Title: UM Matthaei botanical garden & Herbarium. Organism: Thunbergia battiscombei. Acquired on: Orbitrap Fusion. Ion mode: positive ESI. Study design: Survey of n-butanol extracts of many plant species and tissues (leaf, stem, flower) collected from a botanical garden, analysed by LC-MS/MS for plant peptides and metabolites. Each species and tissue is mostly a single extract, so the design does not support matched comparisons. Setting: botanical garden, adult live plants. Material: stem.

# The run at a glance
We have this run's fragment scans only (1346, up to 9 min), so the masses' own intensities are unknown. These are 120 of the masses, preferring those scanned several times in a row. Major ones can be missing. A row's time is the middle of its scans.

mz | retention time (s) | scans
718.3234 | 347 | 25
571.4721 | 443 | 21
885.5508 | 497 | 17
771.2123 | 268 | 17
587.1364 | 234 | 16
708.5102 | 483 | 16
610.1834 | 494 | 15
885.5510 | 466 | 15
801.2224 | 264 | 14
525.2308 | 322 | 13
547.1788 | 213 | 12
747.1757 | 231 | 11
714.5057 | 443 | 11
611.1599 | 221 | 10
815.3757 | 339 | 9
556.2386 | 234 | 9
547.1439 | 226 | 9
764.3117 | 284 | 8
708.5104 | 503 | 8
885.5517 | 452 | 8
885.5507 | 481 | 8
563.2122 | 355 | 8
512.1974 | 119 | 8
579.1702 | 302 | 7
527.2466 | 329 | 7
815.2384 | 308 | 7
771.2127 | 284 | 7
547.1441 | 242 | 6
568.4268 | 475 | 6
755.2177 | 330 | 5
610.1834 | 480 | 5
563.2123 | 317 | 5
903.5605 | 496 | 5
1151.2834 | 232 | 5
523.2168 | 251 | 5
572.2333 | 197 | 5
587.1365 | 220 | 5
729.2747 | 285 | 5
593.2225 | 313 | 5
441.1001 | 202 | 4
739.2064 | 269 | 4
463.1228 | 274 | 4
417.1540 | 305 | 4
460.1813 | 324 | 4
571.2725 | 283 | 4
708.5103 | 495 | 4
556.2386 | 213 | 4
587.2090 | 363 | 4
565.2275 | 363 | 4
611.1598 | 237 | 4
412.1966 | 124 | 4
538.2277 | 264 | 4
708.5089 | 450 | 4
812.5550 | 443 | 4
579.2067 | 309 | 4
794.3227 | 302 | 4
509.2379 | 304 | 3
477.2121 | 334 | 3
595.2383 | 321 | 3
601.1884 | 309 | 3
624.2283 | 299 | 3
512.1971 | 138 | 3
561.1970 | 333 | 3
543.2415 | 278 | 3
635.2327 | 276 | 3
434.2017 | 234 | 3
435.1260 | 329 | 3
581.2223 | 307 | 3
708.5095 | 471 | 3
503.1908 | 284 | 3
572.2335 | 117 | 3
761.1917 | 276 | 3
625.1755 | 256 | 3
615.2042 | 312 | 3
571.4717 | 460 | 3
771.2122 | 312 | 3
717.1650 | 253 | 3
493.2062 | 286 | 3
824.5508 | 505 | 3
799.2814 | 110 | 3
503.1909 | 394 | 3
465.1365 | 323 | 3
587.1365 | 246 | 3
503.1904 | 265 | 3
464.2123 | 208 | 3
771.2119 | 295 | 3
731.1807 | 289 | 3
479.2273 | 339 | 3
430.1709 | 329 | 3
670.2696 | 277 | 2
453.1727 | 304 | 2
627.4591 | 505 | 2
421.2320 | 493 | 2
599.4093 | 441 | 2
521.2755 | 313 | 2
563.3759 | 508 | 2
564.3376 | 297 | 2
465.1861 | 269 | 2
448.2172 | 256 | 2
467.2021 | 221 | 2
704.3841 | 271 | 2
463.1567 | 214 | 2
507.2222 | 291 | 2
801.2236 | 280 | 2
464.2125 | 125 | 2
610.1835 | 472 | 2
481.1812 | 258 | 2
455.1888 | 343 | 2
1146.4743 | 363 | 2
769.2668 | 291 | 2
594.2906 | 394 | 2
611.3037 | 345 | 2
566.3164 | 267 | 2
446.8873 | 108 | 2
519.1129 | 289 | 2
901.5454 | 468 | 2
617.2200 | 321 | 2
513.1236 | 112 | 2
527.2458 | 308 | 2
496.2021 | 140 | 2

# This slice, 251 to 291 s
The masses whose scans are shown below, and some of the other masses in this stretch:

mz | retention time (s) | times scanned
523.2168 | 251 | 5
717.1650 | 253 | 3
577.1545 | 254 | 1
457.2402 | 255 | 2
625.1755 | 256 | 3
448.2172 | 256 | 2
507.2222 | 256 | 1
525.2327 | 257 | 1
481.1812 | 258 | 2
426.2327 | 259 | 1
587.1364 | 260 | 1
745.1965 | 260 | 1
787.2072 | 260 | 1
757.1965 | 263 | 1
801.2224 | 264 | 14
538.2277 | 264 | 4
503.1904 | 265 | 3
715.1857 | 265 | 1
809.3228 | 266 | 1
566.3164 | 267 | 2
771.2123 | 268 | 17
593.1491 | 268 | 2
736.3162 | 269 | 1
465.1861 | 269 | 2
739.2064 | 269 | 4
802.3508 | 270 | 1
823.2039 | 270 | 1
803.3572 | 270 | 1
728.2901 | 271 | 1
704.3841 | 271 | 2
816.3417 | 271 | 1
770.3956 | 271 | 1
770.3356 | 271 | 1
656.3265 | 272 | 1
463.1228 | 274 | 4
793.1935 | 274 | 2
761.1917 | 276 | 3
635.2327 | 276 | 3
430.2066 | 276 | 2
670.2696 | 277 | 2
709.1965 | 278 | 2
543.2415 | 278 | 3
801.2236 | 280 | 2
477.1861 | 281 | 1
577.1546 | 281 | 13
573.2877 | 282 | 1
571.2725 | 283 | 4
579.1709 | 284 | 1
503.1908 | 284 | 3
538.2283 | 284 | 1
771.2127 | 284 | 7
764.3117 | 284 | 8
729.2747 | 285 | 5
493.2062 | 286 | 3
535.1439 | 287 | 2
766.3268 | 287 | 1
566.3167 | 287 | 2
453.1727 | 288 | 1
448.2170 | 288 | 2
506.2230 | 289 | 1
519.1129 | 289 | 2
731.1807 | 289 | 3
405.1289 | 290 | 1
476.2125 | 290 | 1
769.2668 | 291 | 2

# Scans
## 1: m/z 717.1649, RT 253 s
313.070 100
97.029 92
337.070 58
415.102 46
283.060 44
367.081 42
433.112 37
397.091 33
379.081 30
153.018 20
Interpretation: Ion C33H33O18+, likely [M+H]+ of C33H32O18; structure open. Confidence 0.92. Class: Flavonoids.
Candidates for C33H32O18 [M+H]+, with the chance of each:
O=C(OCC1(O)COC(OC2C(c3c(O)cc4oc(-c5ccc(O)cc5)cc(=O)c4c3O)OC(CO)C(O)C2O)C1O)c1cc(O)c(O)c(O)c1 (in silico): 0.14
something else: 0.86

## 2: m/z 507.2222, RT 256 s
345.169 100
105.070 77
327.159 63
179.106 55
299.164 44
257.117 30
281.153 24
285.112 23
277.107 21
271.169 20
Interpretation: Fragments: 345.169 C20H25O5+, 327.159 C20H23O4+, 179.106 C11H15O2+, 105.070 C8H9+. Composition C26H35O10+; not identified further. Confidence 0.94.

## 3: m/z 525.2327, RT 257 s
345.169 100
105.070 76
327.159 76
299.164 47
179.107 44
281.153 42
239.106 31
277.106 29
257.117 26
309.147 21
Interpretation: Assigned ions: 345.169 C20H25O5+, 327.159 C20H23O4+, 299.164 C19H23O3+, 281.153 C19H21O2+, 179.107 C11H15O2+, 105.070 C8H9+. Composition C26H37O11+; not identified further. Confidence 0.99.

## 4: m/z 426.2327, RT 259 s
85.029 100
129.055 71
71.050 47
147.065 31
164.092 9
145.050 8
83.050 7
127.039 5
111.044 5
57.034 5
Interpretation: Fragment formulas: 164.092 C6H14NO4+, 147.065 C6H11O4+, 145.050 C6H9O4+, 129.055 C6H9O3+, 85.029 C4H5O2+, 71.050 C4H7O+. Ion C18H36NO10+, likely [M+NH4]+ of C18H32O10; structure open. Confidence 0.99.
Candidates for C18H32O10 [M+NH4]+, with the chance of each:
CCC=CCCOC1OC(COC2OC(C)C(O)C(O)C2O)C(O)C(O)C1O: 0.17
something else: 0.83

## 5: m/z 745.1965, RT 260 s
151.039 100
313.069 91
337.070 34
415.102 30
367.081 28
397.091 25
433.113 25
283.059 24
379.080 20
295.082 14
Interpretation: Fragment formulas: 337.070 C19H13O6+, 151.039 C8H7O3+. Ion C35H37O18+, likely [M+H]+ of C35H36O18; structure open. Confidence 0.99. Class: Flavonoids.
Candidates for C35H36O18 [M+H]+, with the chance of each:
COc1cc(C(=O)OCC2OC(OC3C(c4c(O)cc5oc(-c6ccc(O)cc6)cc(=O)c5c4O)OC(CO)C(O)C3O)C(O)C(O)C2O)ccc1O (in silico): 0.10
something else: 0.90

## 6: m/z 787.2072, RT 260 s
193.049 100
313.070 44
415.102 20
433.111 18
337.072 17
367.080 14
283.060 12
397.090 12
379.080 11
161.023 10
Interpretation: Ion C37H39O19+, likely [M+H]+ of C37H38O19; structure open. Confidence 0.91. Class: Flavonoids.
Candidates for C37H38O19 [M+H]+, with the chance of each:
7-O-[6-(6-methoxycaffeoyl)glucosyl]isovitexin, COc1cc(O)c(O)cc1C=CC(=O)OCC1OC(Oc2cc3oc(-c4ccc(O)cc4)cc(=O)c3c(O)c2C2OC(CO)C(O)C(O)C2O)C(O)C(O)C1O: 0.13
something else: 0.87

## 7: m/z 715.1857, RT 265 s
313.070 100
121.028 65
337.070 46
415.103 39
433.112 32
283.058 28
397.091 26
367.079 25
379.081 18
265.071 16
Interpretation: Fragments: 433.112 C21H21O10+, 415.103 C21H19O9+, 337.070 C19H13O6+, 121.028 C7H5O2+. Ion C34H35O17+, likely [M+H]+ of C34H34O17; structure open. Confidence 0.99. Class: Flavonoids.
Candidates for C34H34O17 [M+H]+, with the chance of each:
O=C(OCC1OC(OC2C(c3c(O)cc4oc(-c5ccc(O)cc5)cc(=O)c4c3O)OC(CO)C(O)C2O)C(O)C(O)C1O)c1ccc(O)cc1 (in silico): 0.15
O=C(OCC1OC(Oc2cc3oc(-c4ccc(O)cc4)cc(=O)c3c(O)c2C2OC(CO)C(O)C(O)C2O)C(O)C(O)C1O)c1ccc(O)cc1 (in silico): 0.06
something else: 0.79

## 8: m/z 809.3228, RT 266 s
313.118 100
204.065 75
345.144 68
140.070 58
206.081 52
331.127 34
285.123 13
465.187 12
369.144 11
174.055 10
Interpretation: Tentative composition C39H53O18+. This ion alone may not settle the call. Much of the strong signal is not assigned to this ion.

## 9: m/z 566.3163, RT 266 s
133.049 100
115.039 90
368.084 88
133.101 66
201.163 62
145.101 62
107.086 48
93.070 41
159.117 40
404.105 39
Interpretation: Peaks explained: 133.049 C5H9O4+, 115.039 C5H7O3+. Composition C26H48NO12+; not identified further. Confidence 0.99.

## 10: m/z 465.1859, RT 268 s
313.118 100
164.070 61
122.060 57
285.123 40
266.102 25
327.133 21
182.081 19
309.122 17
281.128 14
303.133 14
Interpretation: Fragments: 313.118 C17H17N2O4+, 164.070 C9H10NO2+, 122.060 C7H8NO+. Ion C22H29N2O9+, likely [M+H]+ of C22H28N2O9; structure open. Confidence 0.97.

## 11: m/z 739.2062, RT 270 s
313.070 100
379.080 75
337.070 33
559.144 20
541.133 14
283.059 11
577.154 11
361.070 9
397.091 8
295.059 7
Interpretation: Peaks explained: 559.144 C27H27O13+, 379.080 C21H15O7+, 313.070 C17H13O6+, 283.059 C16H11O5+. Ion C33H39O19+, likely [M+H]+ of C33H38O19; structure open. Confidence 0.99. Class: Flavonoids.

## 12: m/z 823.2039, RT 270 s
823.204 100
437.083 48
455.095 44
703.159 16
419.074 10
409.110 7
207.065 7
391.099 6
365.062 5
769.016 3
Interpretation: Fragment formulas: 455.095 C21H20NaO10+, 437.083 C21H18NaO9+, 419.074 C21H16NaO8+. Tentative composition C38H40NaO19+. Confidence 0.72. Class: Flavonoids.
Candidates for C38H40O19 [M+Na]+, with the chance of each:
6'''-O-Sinapoylsaponarin, COc1cc(C=CC(=O)OCC2OC(Oc3cc4oc(-c5ccc(O)cc5)cc(=O)c4c(O)c3C3OC(CO)C(O)C(O)C3O)C(O)C(O)C2O)cc(OC)c1O: 0.12
2''-O-(6-sinapoylglucosyl)isovitexin, COc1cc(C=CC(=O)OCC2OC(OC3C(c4c(O)cc5oc(-c6ccc(O)cc6)cc(=O)c5c4O)OC(CO)C(O)C3O)C(O)C(O)C2O)cc(OC)c1O: 0.07
something else: 0.81

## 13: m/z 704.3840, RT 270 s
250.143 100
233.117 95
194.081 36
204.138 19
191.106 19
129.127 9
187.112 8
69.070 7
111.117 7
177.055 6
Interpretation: Candidate ion formulas, none certain: C34H58NO14+, score 0.65. Top candidate: [M+NH4]+ of C34H54O14. Assuming C34H58NO14+: peaks explained: 250.143 C14H20NO3+, 233.117 C14H17O3+, 204.138 C13H18NO+, 194.081 C10H12NO3+.

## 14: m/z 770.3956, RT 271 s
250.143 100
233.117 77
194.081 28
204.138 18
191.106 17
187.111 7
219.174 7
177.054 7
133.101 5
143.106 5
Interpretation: Tentative composition C39H56N5O11+. This ion alone may not settle the call. Confidence 0.50.

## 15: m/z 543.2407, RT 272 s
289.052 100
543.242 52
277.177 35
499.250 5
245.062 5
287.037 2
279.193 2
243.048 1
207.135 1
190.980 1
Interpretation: Fragment formulas: 289.052 C9H14NaO9+, 277.177 C15H26NaO3+. Ion C24H40NaO12+, likely [M+Na]+ of C24H40O12; structure open. Confidence 0.94.

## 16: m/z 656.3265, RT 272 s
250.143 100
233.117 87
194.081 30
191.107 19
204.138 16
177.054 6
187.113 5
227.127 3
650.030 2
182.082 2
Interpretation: Candidate ion formulas, none certain: C32H50NO13+, score 0.72. Top candidate: [M+NH4]+ of C32H46O13. Assuming C32H50NO13+: assigned ions: 250.143 C14H20NO3+, 233.117 C14H17O3+, 204.138 C13H18NO+, 194.081 C10H12NO3+, 191.107 C12H15O2+, 177.054 C10H9O3+.

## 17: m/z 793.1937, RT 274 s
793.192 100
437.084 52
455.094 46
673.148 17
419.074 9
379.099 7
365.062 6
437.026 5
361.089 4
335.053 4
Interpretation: Peaks explained: 455.094 C21H20NaO10+, 437.084 C21H18NaO9+, 419.074 C21H16NaO8+, 361.089 C16H18NaO8+. [M+Na]+ of C37H38O18; a weak lead is 6'''-Feruloylsaponarin, COc1cc(C=CC(=O)OCC2OC(Oc3cc4oc(-c5ccc(O)cc5)cc(=O)c4c(O)c3C3OC(CO)C(O)C(O)C3O)C(O)C(O)C2O)ccc1O or something close to it. Confidence 0.52. Class: Flavonoids.
Candidates for C37H38O18 [M+Na]+, with the chance of each:
6'''-Feruloylsaponarin, COc1cc(C=CC(=O)OCC2OC(Oc3cc4oc(-c5ccc(O)cc5)cc(=O)c4c(O)c3C3OC(CO)C(O)C(O)C3O)C(O)C(O)C2O)ccc1O: 0.18
2''-O-(6-feruloylglucosyl)isovitexin, COc1cc(C=CC(=O)OCC2OC(OC3C(c4c(O)cc5oc(-c6ccc(O)cc6)cc(=O)c5c4O)OC(CO)C(O)C3O)C(O)C(O)C2O)ccc1O: 0.13
isovitexin 7-O-[isoferuloyl]-glucoside, COc1ccc(C=CC(=O)OCC2OC(Oc3cc4oc(-c5ccc(O)cc5)cc(=O)c4c(O)c3C3OC(CO)C(O)C(O)C3O)C(O)C(O)C2O)cc1O: 0.04
something else: 0.65

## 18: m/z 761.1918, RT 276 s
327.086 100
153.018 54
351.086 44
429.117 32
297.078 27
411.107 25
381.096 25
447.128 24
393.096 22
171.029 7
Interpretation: Peaks explained: 327.086 C18H15O6+, 153.018 C7H5O4+. Ion C35H37O19+, likely [M+H]+ of C35H36O19; structure open. Confidence 0.99. Class: Flavonoids.

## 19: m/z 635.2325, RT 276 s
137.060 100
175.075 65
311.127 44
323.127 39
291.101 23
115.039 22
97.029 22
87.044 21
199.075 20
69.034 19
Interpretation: Assigned product ions: 311.127 C19H19O4+, 175.075 C11H11O2+, 137.060 C8H9O2+. Composition C31H39O14+; not identified further. Confidence 1.00.

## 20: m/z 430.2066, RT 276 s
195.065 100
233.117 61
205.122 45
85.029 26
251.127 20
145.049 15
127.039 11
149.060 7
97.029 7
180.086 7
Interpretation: Assigned ions: 233.117 C14H17O3+, 205.122 C13H17O2+, 195.065 C10H11O4+, 85.029 C4H5O2+. Ion C20H32NO9+, likely [M+NH4]+ of C20H28O9; structure open. Confidence 1.00.

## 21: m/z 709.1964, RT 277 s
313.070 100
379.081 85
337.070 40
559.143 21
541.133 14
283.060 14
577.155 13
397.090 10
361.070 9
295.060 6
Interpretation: Fragment formulas: 577.155 C27H29O14+, 541.133 C27H25O12+, 379.081 C21H15O7+, 313.070 C17H13O6+, 295.060 C17H11O5+, 283.060 C16H11O5+. Ion C32H37O18+, likely [M+H]+ of C32H36O18; structure open. Confidence 0.99.
Candidates for C32H36O18 [M+H]+, with the chance of each:
CC(O)(CC(=O)O)CC(=O)OCC1OC(c2c(O)cc(O)c3c(=O)cc(-c4ccc(O)cc4)oc23)C(OC2OCC(O)(CO)C2O)C(O)C1O (in silico): 0.12
something else: 0.88

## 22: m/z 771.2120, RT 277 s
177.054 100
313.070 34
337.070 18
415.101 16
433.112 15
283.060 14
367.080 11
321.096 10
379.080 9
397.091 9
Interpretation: Assigned ions: 397.091 C21H17O8+, 337.070 C19H13O6+, 313.070 C17H13O6+, 283.060 C16H11O5+, 177.054 C10H9O3+. Composition C37H39O18+; not identified further. Confidence 1.00. Class: Flavonoids.

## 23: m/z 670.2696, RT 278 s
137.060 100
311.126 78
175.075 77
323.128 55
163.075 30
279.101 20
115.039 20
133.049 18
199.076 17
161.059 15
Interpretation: Assigned product ions: 323.128 C20H19O4+, 175.075 C11H11O2+, 137.060 C8H9O2+. [M+NH4]+ of C31H40O15; a weak lead is COc1cc(C2Oc3c(OC)cc(C=CCOC4OC(CO)C(O)C(O)C4OC4OCC(O)(CO)C4O)cc3C2CO)ccc1O or something close to it. Confidence 0.52. Class: 2-arylbenzofuran flavonoids.

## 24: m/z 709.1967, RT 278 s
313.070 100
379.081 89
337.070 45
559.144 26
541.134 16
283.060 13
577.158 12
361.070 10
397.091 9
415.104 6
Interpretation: Fragments: 559.144 C27H27O13+, 541.134 C27H25O12+, 379.081 C21H15O7+, 337.070 C19H13O6+, 313.070 C17H13O6+, 283.060 C16H11O5+. Ion C32H37O18+, likely [M+H]+ of C32H36O18; structure open. Confidence 0.99.
Candidates for C32H36O18 [M+H]+, with the chance of each:
CC(O)(CC(=O)O)CC(=O)OCC1OC(c2c(O)cc(O)c3c(=O)cc(-c4ccc(O)cc4)oc23)C(OC2OCC(O)(CO)C2O)C(O)C1O (in silico): 0.12
something else: 0.88

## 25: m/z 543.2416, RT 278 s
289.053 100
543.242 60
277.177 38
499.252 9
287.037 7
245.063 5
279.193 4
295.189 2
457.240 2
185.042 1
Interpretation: Assigned ions: 499.252 C23H40NaO10+, 289.053 C9H14NaO9+, 287.037 C9H12NaO9+, 277.177 C15H26NaO3+, 245.063 C8H14NaO7+. Ion C24H40NaO12+, likely [M+Na]+ of C24H40O12; structure open. Confidence 0.94.

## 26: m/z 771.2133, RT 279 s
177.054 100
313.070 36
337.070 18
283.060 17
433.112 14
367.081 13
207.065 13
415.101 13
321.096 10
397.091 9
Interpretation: Composition C37H39O18+; not identified further. Confidence 1.00. Class: Flavonoids.

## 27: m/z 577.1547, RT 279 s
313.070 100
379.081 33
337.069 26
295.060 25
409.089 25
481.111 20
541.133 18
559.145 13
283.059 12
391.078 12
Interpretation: Assigned product ions: 379.081 C21H15O7+, 313.070 C17H13O6+, 295.060 C17H11O5+. Composition C27H29O14+; not identified further. Confidence 1.00.

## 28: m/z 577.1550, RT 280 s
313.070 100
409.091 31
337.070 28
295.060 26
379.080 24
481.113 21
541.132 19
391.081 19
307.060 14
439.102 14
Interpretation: Assigned ions: 409.091 C22H17O8+, 313.070 C17H13O6+, 295.060 C17H11O5+. Composition C27H29O14+; not identified further. Confidence 1.00.

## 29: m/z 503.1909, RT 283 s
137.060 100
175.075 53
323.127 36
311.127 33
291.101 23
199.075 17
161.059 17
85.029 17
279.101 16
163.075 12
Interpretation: Assigned product ions: 175.075 C11H11O2+, 137.060 C8H9O2+. Composition C26H31O10+; not identified further. Confidence 1.00.

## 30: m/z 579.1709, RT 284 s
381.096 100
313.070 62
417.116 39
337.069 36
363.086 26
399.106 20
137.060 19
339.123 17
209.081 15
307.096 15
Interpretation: Peaks explained: 339.123 C20H19O5+, 209.081 C11H13O4+, 137.060 C8H9O2+. Composition C27H31O14+; not identified further.

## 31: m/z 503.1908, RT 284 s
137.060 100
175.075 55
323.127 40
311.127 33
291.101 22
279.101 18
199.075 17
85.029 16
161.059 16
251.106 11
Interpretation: Fragments: 291.101 C19H15O3+, 175.075 C11H11O2+, 137.060 C8H9O2+. Composition C26H31O10+; not identified further. Confidence 1.00.

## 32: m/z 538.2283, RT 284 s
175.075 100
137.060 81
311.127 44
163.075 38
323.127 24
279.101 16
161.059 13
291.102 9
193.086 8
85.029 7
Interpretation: Fragments: 311.127 C19H19O4+, 175.075 C11H11O2+, 137.060 C8H9O2+. [M+NH4]+ of C26H32O11; a weak lead is COc1cc(C2Oc3c(OC)cc(C=CCO)cc3C2COC2OC(CO)C(O)C(O)C2O)ccc1O or something close to it. Confidence 0.52.

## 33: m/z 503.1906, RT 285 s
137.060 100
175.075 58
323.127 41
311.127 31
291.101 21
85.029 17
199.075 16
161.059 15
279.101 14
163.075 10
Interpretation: Appears at about the same time as scan 32, and together they fit one molecule, C26H32O11, as [M+NH4]+ there and [M+H-H2O]+ here. So this ion is probably C26H31O10+.

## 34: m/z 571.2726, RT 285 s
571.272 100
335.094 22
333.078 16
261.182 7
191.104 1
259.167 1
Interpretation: Fragment formulas: 261.182 C15H26NaO2+, 191.104 C10H16NaO2+. Ion C26H44NaO12+, likely [M+Na]+ of C26H44O12; structure open.

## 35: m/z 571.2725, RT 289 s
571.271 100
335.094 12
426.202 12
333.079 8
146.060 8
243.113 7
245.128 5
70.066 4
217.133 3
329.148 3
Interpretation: By mass alone: 146.060 C9H8NO+.

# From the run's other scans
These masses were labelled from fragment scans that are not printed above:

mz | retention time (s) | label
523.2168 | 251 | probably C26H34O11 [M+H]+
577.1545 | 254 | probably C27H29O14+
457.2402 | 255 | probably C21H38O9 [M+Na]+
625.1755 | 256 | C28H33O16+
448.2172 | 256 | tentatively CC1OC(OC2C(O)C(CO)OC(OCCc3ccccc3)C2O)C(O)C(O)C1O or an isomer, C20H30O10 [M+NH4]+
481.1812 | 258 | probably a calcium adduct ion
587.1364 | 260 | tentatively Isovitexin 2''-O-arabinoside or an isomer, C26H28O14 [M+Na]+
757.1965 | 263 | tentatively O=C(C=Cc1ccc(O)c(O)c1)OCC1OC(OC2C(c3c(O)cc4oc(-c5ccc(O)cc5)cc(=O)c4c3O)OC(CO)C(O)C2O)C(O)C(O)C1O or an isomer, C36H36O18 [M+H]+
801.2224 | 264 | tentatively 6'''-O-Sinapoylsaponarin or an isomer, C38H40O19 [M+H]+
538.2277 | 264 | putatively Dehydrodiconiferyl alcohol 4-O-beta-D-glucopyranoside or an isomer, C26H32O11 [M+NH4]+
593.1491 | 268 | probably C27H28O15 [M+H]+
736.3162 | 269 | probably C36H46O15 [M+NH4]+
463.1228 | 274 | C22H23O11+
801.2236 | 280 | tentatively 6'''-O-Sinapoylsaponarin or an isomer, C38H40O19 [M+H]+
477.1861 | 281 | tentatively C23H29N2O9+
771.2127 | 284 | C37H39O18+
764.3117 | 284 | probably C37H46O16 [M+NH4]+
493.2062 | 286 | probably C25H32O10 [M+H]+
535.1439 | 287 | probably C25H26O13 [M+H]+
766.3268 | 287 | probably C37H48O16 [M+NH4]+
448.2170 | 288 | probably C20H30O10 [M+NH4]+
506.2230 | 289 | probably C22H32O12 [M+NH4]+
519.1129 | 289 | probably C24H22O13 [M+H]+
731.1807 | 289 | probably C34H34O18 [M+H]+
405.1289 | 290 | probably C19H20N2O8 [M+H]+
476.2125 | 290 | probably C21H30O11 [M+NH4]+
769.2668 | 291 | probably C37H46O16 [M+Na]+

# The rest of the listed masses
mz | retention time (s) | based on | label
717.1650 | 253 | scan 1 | probably C33H32O18 [M+H]+
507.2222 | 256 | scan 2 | C26H35O10+
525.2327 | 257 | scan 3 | C26H37O11+
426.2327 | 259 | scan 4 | probably C18H32O10 [M+NH4]+
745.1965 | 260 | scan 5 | probably C35H36O18 [M+H]+
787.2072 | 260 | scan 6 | probably C37H38O19 [M+H]+
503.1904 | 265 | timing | probably [M+H-H2O]+ of the molecule that gives 538.2277 (C26H32O11)
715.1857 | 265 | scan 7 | probably C34H34O17 [M+H]+
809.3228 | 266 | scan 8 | tentatively C39H53O18+ (the spectrum may be mixed)
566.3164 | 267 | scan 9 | C26H48NO12+
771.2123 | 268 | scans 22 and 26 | C37H39O18+
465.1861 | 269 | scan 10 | probably C22H28N2O9 [M+H]+
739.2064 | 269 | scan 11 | probably C33H38O19 [M+H]+
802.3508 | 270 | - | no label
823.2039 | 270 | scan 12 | tentatively C38H40NaO19+
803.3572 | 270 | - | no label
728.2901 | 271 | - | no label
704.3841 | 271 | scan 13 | no label
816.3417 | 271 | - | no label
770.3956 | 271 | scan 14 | tentatively C39H56N5O11+
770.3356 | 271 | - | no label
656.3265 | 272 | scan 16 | no label
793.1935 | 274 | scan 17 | tentatively 6'''-Feruloylsaponarin or an isomer, C37H38O18 [M+Na]+
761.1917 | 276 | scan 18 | probably C35H36O19 [M+H]+
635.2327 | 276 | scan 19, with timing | probably [M+H-H2O]+ of the molecule that gives 670.2696 (C31H40O15)
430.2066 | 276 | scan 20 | probably C20H28O9 [M+NH4]+
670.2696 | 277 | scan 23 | tentatively COc1cc(C2Oc3c(OC)cc(C=CCOC4OC(CO)C(O)C(O)C4OC4OCC(O)(CO)C4O)cc3C2CO)ccc1O or an isomer, C31H40O15 [M+NH4]+
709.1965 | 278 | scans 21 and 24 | probably C32H36O18 [M+H]+
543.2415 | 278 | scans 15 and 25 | probably C24H40O12 [M+Na]+
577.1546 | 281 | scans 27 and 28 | C27H29O14+
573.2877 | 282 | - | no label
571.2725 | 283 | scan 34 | probably C26H44O12 [M+Na]+
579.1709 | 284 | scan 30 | probably C27H31O14+
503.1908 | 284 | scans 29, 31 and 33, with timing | probably [M+H-H2O]+ of the molecule that gives 538.2283 (C26H32O11)
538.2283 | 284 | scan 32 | tentatively COc1cc(C2Oc3c(OC)cc(C=CCO)cc3C2COC2OC(CO)C(O)C(O)C2O)ccc1O or an isomer, C26H32O11 [M+NH4]+
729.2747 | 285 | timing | probably [M+H-H2O]+ of the molecule that gives 764.3117 (C37H46O16)
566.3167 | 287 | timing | probably [M+NH4]+ of the molecule that gives 571.2725 (C26H44O12)
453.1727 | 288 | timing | probably [M+Na]+ of the molecule that gives 448.2170 (C20H30O10)

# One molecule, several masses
- At 264 s, 2 masses probably come from one molecule, putatively Dehydrodiconiferyl alcohol 4-O-beta-D-glucopyranoside or an isomer (C26H32O11): 538.2277 [M+NH4]+ and 503.1904 [M+H-H2O]+.
- At 277 s, 2 masses probably come from one molecule, tentatively COc1cc(C2Oc3c(OC)cc(C=CCOC4OC(CO)C(O)C(O)C4OC4OCC(O)(CO)C4O)cc3C2CO)ccc1O or an isomer (C31H40O15): 670.2696 [M+NH4]+ and 635.2327 [M+H-H2O]+.
- At 283 s, 2 masses probably come from one molecule, C26H44O12: 571.2725 [M+Na]+ and 566.3167 [M+NH4]+.
- At 284 s, 2 masses probably come from one molecule, tentatively COc1cc(C2Oc3c(OC)cc(C=CCO)cc3C2COC2OC(CO)C(O)C(O)C2O)ccc1O or an isomer (C26H32O11): 538.2283 [M+NH4]+ and 503.1908 [M+H-H2O]+.
- At 284 s, 2 masses probably come from one molecule, C37H46O16: 764.3117 [M+NH4]+ and 729.2747 [M+H-H2O]+.
- At 288 s, 2 masses probably come from one molecule, C20H30O10: 448.2170 [M+NH4]+ and 453.1727 [M+Na]+.